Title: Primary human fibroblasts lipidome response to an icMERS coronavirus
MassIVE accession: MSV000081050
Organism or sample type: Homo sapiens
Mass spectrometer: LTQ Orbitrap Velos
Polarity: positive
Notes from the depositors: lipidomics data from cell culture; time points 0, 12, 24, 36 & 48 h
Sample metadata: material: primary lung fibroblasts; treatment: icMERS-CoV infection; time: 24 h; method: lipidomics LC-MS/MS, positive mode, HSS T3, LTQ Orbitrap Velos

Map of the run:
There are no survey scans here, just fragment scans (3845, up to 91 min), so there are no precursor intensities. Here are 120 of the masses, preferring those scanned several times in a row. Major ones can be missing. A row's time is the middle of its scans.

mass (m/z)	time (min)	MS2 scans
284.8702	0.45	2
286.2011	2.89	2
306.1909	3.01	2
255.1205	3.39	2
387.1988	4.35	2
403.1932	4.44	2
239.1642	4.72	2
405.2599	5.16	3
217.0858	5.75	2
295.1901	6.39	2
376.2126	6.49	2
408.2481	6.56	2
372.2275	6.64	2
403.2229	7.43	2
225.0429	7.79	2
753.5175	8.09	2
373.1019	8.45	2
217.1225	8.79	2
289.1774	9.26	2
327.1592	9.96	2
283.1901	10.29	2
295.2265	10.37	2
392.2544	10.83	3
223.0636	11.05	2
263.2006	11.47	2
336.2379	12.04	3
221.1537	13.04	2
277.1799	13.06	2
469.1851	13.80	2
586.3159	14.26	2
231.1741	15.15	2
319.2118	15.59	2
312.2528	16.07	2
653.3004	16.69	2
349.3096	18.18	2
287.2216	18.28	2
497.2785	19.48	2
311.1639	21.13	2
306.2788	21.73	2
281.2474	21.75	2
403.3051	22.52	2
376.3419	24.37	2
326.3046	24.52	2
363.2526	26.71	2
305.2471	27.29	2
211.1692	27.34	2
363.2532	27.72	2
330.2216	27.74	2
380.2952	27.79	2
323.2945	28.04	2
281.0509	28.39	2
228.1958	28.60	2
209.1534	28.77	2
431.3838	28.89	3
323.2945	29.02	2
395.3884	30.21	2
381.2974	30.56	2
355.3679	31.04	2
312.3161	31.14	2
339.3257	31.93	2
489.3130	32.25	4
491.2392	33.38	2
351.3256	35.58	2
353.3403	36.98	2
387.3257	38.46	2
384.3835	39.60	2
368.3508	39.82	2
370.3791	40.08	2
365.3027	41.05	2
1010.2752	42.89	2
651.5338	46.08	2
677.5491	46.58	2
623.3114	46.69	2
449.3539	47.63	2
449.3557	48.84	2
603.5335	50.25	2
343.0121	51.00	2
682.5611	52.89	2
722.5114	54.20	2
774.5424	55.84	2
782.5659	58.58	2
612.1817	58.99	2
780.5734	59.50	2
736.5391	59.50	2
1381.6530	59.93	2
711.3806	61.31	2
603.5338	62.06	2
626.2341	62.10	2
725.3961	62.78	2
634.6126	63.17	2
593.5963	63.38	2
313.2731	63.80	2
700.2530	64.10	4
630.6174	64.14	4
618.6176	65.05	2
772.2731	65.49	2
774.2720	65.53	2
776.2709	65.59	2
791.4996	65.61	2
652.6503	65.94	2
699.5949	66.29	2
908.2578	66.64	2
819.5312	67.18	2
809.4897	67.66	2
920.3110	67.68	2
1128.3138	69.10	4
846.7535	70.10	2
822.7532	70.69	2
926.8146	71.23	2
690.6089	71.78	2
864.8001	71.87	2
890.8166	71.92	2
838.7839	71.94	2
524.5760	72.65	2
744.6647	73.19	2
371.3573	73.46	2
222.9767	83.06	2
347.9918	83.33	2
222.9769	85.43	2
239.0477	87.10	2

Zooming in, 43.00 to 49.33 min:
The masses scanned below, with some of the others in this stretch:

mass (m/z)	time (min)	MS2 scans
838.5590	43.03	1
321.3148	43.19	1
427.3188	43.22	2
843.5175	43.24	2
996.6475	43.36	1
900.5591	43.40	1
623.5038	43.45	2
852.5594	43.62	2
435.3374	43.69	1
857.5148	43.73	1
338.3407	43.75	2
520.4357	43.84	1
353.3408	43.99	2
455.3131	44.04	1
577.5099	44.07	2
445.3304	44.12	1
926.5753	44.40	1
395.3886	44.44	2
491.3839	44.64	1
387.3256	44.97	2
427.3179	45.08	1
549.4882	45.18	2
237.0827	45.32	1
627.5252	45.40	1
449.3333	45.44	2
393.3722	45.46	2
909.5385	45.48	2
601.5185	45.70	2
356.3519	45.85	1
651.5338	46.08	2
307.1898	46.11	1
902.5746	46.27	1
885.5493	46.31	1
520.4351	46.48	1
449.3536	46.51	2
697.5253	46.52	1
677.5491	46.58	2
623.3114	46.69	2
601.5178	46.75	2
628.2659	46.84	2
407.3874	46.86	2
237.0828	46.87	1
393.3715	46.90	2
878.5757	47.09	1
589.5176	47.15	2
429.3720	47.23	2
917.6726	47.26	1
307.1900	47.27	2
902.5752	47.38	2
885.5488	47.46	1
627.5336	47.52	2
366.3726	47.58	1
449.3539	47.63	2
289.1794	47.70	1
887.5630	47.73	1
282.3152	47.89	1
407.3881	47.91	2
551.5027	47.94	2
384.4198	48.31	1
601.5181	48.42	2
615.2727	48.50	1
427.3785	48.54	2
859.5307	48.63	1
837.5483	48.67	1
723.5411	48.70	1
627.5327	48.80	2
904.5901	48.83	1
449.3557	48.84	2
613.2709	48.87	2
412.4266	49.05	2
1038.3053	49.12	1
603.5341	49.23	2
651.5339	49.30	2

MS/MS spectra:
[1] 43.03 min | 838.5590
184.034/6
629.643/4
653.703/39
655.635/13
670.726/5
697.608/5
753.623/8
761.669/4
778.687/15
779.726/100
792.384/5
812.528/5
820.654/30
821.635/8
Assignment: Ion formula probably C46H81NO10P+. This ion alone may not settle the call. Some main peaks are unassigned, so the spectrum may be mixed.

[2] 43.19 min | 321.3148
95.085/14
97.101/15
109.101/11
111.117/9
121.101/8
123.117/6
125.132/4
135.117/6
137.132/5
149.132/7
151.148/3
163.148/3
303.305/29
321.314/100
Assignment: Ion formula C22H41O+; adduct and structure open. (p = 1.00). Likely class: Fatty Acyls.
Peak formulas, by exact mass:
  95.085 C7H11+
  97.101 C7H13+
  109.101 C8H13+
  111.117 C8H15+
  121.101 C9H13+
  123.117 C9H15+ loss of C13H26O
  125.132 C9H17+ loss of C13H24O
  135.117 C10H15+ loss of C12H26O
  137.132 C10H17+ loss of C12H24O
  149.132 C11H17+ loss of C11H24O
  151.148 C11H19+ loss of C11H22O
  163.148 C12H19+ loss of C10H22O
  303.305 C22H39+ loss of H2O
  321.314 precursor

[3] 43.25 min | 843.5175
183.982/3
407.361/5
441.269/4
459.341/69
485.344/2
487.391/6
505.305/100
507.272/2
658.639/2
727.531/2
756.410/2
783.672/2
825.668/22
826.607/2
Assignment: Ion C46H77NaO10P+, likely [M+Na]+ of C46H77O10P; structure open. (p = 0.91) Likely class: Glycerophospholipids. This scan alone may not settle the call.

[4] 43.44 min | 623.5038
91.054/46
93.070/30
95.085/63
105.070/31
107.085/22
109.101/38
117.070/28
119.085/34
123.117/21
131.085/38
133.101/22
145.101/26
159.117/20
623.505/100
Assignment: Ion C41H67O4+, likely [M+H-H2O]+ of C41H68O5; structure open. (p = 0.95). Likely class: Glycerolipids.
Peak formulas, by exact mass:
  91.054 C7H7+
  93.070 C7H9+
  95.085 C7H11+
  105.070 C8H9+
  107.085 C8H11+
  109.101 C8H13+
  117.070 C9H9+
  119.085 C9H11+
  123.117 C9H15+
  131.085 C10H11+
  133.101 C10H13+
  145.101 C11H13+
  159.117 C12H15+
  623.505 precursor

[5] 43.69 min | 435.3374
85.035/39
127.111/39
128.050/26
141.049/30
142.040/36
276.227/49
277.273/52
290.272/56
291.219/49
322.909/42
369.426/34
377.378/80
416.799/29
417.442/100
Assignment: By mass alone: 128.050 C9H6N+.

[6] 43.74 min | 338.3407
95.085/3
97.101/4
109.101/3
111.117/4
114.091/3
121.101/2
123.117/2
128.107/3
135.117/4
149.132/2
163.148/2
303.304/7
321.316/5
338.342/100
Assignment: C22H43NO, [M+H]+: FA 22:1 amide or an isomer (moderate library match). Double-bond position and branching are not determined. Compound class: fatty acid amide.
Peak formulas, by exact mass:
  95.085 C7H11+
  97.101 C7H13+
  109.101 C8H13+
  111.117 C8H15+
  114.091 C6H12NO+
  121.101 C9H13+
  123.117 C9H15+
  128.107 C7H14NO+
  135.117 C10H15+
  149.132 C11H17+
  163.148 C12H19+
  303.304 C22H39+ loss of H2O + NH3
  321.316 C22H41O+ loss of NH3
  338.342 precursor

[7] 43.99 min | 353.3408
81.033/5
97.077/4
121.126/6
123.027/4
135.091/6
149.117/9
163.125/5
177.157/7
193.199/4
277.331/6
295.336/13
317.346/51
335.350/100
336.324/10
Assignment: Ion formula C23H45O2+; adduct and structure open. This scan alone may not settle the call. Some main peaks are unassigned, so the spectrum may be mixed.

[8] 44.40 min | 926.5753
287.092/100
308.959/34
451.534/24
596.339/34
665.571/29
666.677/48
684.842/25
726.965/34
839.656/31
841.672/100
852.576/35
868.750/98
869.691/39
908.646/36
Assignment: Ion formula probably C49H85NO13P+. This ion alone may not settle the call. Some main peaks are unassigned, so the spectrum may be mixed.

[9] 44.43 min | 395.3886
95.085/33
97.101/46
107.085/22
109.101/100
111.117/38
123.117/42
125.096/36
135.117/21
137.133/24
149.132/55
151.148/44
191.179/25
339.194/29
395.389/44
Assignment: Ion formula C26H51O2+; adduct and structure open. (p = 0.96).
Peak formulas, by exact mass:
  95.085 C7H11+
  97.101 C7H13+
  107.085 C8H11+
  109.101 C8H13+
  111.117 C8H15+
  123.117 C9H15+
  125.096 C8H13O+
  135.117 C10H15+
  137.133 C10H17+
  149.132 C11H17+
  151.148 C11H19+
  191.179 C14H23+
  395.389 precursor

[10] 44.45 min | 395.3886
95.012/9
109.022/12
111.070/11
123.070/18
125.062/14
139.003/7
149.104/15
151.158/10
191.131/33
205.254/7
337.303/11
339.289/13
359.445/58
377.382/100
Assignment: Ion formula C26H51O2+; adduct and structure open. This scan alone may not settle the call. Some main peaks are unassigned, so the spectrum may be mixed.

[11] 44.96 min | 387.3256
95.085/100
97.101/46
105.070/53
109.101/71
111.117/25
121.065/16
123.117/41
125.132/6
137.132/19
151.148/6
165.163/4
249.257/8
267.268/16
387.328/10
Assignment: Ion formula C26H43O2+; adduct and structure open. (p = 0.99).
Peak formulas, by exact mass:
  95.085 C7H11+
  97.101 C7H13+
  105.070 C8H9+
  109.101 C8H13+
  111.117 C8H15+
  121.065 C8H9O+
  123.117 C9H15+
  125.132 C9H17+
  137.132 C10H17+
  151.148 C11H19+
  165.163 C12H21+
  249.257 C18H33+ loss of C8H10O2
  267.268 C18H35O+ loss of C8H8O
  387.328 precursor

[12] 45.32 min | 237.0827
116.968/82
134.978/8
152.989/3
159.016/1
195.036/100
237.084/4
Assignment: Likely inorganic or metal-containing ion. (p = 0.93)

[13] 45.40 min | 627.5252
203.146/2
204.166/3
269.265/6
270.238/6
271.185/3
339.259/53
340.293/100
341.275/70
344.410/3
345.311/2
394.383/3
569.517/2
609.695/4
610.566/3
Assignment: Ion formula probably C41H69O4+. The selected precursor is its M+2 isotope peak.

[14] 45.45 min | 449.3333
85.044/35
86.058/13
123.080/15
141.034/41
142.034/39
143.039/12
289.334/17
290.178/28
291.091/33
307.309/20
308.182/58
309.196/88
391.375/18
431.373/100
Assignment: By mass alone: 123.080 C8H11O+.

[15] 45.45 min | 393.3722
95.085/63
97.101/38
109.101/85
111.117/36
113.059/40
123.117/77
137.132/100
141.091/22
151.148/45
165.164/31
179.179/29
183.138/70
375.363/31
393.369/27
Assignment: Ion formula probably C26H49O2+. (p = 0.82).
Peak formulas, by exact mass:
  95.085 C7H11+
  97.101 C7H13+
  109.101 C8H13+
  111.117 C8H15+
  113.059 C6H9O2+
  123.117 C9H15+
  137.132 C10H17+
  141.091 C8H13O2+
  151.148 C11H19+
  165.164 C12H21+
  179.179 C13H23+
  183.138 C11H19O2+
  375.363 C26H47O+ loss of H2O
  393.369 precursor

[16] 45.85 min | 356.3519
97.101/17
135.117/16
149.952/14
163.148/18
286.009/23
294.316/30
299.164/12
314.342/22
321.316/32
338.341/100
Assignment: Ion formula C22H46NO2+; adduct and structure open. (p = 1.00).
Peak formulas, by exact mass:
  97.101 C7H13+
  135.117 C10H15+
  163.148 C12H19+
  294.316 C20H40N+ loss of C2H6O2
  314.342 C20H44NO+ loss of C2H2O
  321.316 C22H41O+ loss of H2O + NH3
  338.341 C22H44NO+ loss of H2O

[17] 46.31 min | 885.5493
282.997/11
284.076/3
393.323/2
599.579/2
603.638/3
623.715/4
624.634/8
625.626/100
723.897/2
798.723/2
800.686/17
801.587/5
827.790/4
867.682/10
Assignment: [M+H]+ of PI 38:5, C47H81O13P. This ion alone may not settle the call. (p = 0.91)

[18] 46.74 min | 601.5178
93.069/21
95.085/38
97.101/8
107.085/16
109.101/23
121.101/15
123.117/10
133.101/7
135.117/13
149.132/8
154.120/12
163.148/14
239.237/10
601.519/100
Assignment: Ion C39H69O4+, likely [M+H-H2O]+ of C39H70O5; structure open. (p = 0.96). Likely class: Glycerolipids.
Peak formulas, by exact mass:
  93.069 C7H9+
  95.085 C7H11+
  97.101 C7H13+
  107.085 C8H11+
  109.101 C8H13+
  121.101 C9H13+
  123.117 C9H15+
  133.101 C10H13+
  135.117 C10H15+
  149.132 C11H17+
  163.148 C12H19+
  239.237 C16H31O+
  601.519 precursor

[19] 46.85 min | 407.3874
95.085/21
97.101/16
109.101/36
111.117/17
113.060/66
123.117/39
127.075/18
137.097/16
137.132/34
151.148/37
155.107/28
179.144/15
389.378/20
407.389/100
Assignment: Ion formula C27H51O2+; adduct and structure open. (p = 0.94).
Peak formulas, by exact mass:
  95.085 C7H11+
  97.101 C7H13+
  109.101 C8H13+
  111.117 C8H15+
  113.060 C6H9O2+
  123.117 C9H15+
  127.075 C7H11O2+
  137.097 C9H13O+
  137.132 C10H17+
  151.148 C11H19+
  155.107 C9H15O2+
  389.378 C27H49O+ loss of H2O
  407.389 precursor

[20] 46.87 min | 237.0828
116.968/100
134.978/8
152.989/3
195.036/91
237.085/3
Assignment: Likely inorganic or metal-containing ion. (p = 0.93)

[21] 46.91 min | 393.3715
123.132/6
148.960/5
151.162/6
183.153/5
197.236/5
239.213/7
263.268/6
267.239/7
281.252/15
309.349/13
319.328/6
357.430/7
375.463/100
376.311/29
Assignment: Ion formula probably C26H49O2+. This scan alone may not settle the call. Some main peaks are unassigned, so the spectrum may be mixed.

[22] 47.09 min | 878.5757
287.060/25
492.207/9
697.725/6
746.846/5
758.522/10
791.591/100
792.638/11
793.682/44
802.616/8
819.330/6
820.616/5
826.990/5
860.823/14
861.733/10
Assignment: Ion formula probably C45H85NO13P+. This ion alone may not settle the call.

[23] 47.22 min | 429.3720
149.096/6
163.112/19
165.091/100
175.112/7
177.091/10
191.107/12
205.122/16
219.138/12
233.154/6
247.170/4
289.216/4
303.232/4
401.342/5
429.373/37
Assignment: Ion formula C29H49O2+; adduct and structure open. (p = 0.99). Likely class: Prenol lipids.
Peak formulas, by exact mass:
  149.096 C10H13O+
  163.112 C11H15O+
  165.091 C10H13O2+
  175.112 C12H15O+
  177.091 C11H13O2+
  191.107 C12H15O2+
  205.122 C13H17O2+
  219.138 C14H19O2+
  233.154 C15H21O2+ loss of C14H28
  247.170 C16H23O2+ loss of C13H26
  289.216 C19H29O2+ loss of C10H20
  303.232 C20H31O2+ loss of C9H18
  401.342 C27H45O2+ loss of C2H4
  429.373 precursor

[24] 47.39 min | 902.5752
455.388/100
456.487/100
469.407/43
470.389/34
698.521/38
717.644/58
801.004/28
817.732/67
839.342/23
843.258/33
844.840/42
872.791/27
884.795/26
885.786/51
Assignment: Ion formula C47H85NO13P+; adduct and structure open. This ion alone may not settle the call.

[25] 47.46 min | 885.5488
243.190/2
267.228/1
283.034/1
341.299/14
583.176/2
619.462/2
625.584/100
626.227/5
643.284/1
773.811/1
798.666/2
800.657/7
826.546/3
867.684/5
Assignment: [M+H]+ of PI 38:5, C47H81O13P. This ion alone may not settle the call. (p = 0.91)

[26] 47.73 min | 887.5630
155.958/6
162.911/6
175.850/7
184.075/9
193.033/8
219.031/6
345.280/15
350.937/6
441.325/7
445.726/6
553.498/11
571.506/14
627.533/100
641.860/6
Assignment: Ion C47H84O13P+, likely [M+H]+ of C47H83O13P; structure open. (p = 0.81). Likely class: Glycerophospholipids.
Peak formulas, by exact mass:
  345.280 C23H37O2+
  553.498 C38H65O2+
  571.506 C38H67O3+
  627.533 C41H71O4+

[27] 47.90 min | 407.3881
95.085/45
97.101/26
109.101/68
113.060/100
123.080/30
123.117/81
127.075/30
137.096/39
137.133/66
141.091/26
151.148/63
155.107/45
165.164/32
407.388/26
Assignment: Ion formula C27H51O2+; adduct and structure open. (p = 0.94).
Peak formulas, by exact mass:
  95.085 C7H11+
  97.101 C7H13+
  109.101 C8H13+
  113.060 C6H9O2+
  123.080 C8H11O+
  123.117 C9H15+
  127.075 C7H11O2+
  137.096 C9H13O+
  137.133 C10H17+
  141.091 C8H13O2+
  151.148 C11H19+
  155.107 C9H15O2+
  165.164 C12H21+
  407.388 precursor

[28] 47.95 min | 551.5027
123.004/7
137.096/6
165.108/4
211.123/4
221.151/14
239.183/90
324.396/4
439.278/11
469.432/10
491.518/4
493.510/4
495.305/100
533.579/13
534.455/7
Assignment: Ion formula C35H67O4+; adduct and structure open. This scan alone may not settle the call. Some main peaks are unassigned, so the spectrum may be mixed.

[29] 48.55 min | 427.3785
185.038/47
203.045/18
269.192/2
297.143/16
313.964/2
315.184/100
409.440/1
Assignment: Ion formula C26H51O4+; adduct and structure open. This scan alone may not settle the call. Some main peaks are unassigned, so the spectrum may be mixed.

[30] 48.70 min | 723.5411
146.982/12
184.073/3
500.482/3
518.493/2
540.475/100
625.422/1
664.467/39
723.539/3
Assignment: [M+Na]+ of SM 34:2;O2, C39H77N2O6P. (p = 0.99).
Peak formulas, by exact mass:
  146.982 C2H5NaO4P+
  664.467 C36H68NNaO6P+ loss of C3H9N
  723.539 precursor

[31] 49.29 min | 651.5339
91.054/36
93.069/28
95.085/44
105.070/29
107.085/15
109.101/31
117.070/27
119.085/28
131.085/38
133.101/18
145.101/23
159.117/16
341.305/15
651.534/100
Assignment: Ion C43H71O4+, likely [M+H-H2O]+ of C43H72O5; structure open. (p = 0.95). Likely class: Glycerolipids.
Peak formulas, by exact mass:
  91.054 C7H7+
  93.069 C7H9+
  95.085 C7H11+
  105.070 C8H9+
  107.085 C8H11+
  109.101 C8H13+
  117.070 C9H9+
  119.085 C9H11+
  131.085 C10H11+
  133.101 C10H13+
  145.101 C11H13+
  159.117 C12H15+
  341.305 C21H41O3+
  651.534 precursor

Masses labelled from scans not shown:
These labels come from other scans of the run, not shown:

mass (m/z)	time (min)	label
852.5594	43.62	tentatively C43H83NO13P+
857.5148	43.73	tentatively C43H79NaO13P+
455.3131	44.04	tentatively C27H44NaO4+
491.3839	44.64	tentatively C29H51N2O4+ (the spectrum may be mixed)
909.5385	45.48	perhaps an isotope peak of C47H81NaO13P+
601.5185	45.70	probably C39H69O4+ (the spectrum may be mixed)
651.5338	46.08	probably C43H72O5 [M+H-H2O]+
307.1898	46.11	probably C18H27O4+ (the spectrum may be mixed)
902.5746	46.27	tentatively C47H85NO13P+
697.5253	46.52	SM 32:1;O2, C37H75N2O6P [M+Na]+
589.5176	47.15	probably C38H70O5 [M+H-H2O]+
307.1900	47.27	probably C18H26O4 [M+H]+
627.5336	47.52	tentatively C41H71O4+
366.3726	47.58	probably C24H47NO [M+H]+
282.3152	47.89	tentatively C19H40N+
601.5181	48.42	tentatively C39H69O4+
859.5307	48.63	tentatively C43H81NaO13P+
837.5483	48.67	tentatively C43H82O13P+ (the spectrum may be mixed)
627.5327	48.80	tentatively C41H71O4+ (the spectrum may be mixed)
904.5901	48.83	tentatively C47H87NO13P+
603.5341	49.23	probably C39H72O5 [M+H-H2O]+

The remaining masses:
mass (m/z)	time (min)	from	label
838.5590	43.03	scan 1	tentatively C46H81NO10P+ (the spectrum may be mixed)
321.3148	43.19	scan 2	C22H41O+
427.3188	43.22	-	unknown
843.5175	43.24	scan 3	probably C46H77O10P [M+Na]+
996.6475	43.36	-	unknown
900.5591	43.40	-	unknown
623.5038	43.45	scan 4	probably C41H68O5 [M+H-H2O]+
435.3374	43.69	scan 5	unknown
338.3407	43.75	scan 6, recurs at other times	tentatively FA 22:1 amide or an isomer, C22H43NO [M+H]+, usually a lab contaminant (perhaps background, or a peak's tail)
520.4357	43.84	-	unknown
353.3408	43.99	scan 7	probably C23H45O2+ (the spectrum may be mixed)
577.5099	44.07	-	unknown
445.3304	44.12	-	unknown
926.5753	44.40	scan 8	tentatively C49H85NO13P+ (the spectrum may be mixed)
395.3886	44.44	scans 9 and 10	C26H51O2+
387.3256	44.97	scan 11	C26H43O2+
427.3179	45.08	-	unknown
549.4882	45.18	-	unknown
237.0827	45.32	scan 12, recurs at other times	probably an inorganic or metal-containing ion (perhaps background, or a peak's tail)
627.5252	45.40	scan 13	perhaps an isotope peak of C41H69O4+
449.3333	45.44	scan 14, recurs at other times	unknown (perhaps background, or a peak's tail)
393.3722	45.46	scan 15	tentatively C26H49O2+
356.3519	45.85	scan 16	C22H46NO2+
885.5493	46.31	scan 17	likely PI 38:5, C47H81O13P [M+H]+
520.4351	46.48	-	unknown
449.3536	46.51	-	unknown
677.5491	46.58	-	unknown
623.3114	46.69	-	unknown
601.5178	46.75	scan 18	probably C39H70O5 [M+H-H2O]+
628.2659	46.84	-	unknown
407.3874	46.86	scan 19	C27H51O2+
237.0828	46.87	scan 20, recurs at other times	probably an inorganic or metal-containing ion (perhaps background, or a peak's tail)
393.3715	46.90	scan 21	tentatively C26H49O2+ (the spectrum may be mixed)
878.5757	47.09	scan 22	tentatively C45H85NO13P+
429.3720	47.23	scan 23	C29H49O2+
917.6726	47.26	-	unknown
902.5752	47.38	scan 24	probably C47H85NO13P+
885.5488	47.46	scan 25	likely PI 38:5, C47H81O13P [M+H]+
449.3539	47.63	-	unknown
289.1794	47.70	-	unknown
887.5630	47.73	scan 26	probably C47H83O13P [M+H]+
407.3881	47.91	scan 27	C27H51O2+
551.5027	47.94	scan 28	probably C35H67O4+ (the spectrum may be mixed)
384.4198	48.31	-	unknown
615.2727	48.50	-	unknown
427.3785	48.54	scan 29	probably C26H51O4+ (the spectrum may be mixed)
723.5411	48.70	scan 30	SM 34:2;O2, C39H77N2O6P [M+Na]+
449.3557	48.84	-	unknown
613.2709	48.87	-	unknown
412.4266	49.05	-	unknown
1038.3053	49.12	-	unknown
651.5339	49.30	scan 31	probably C43H72O5 [M+H-H2O]+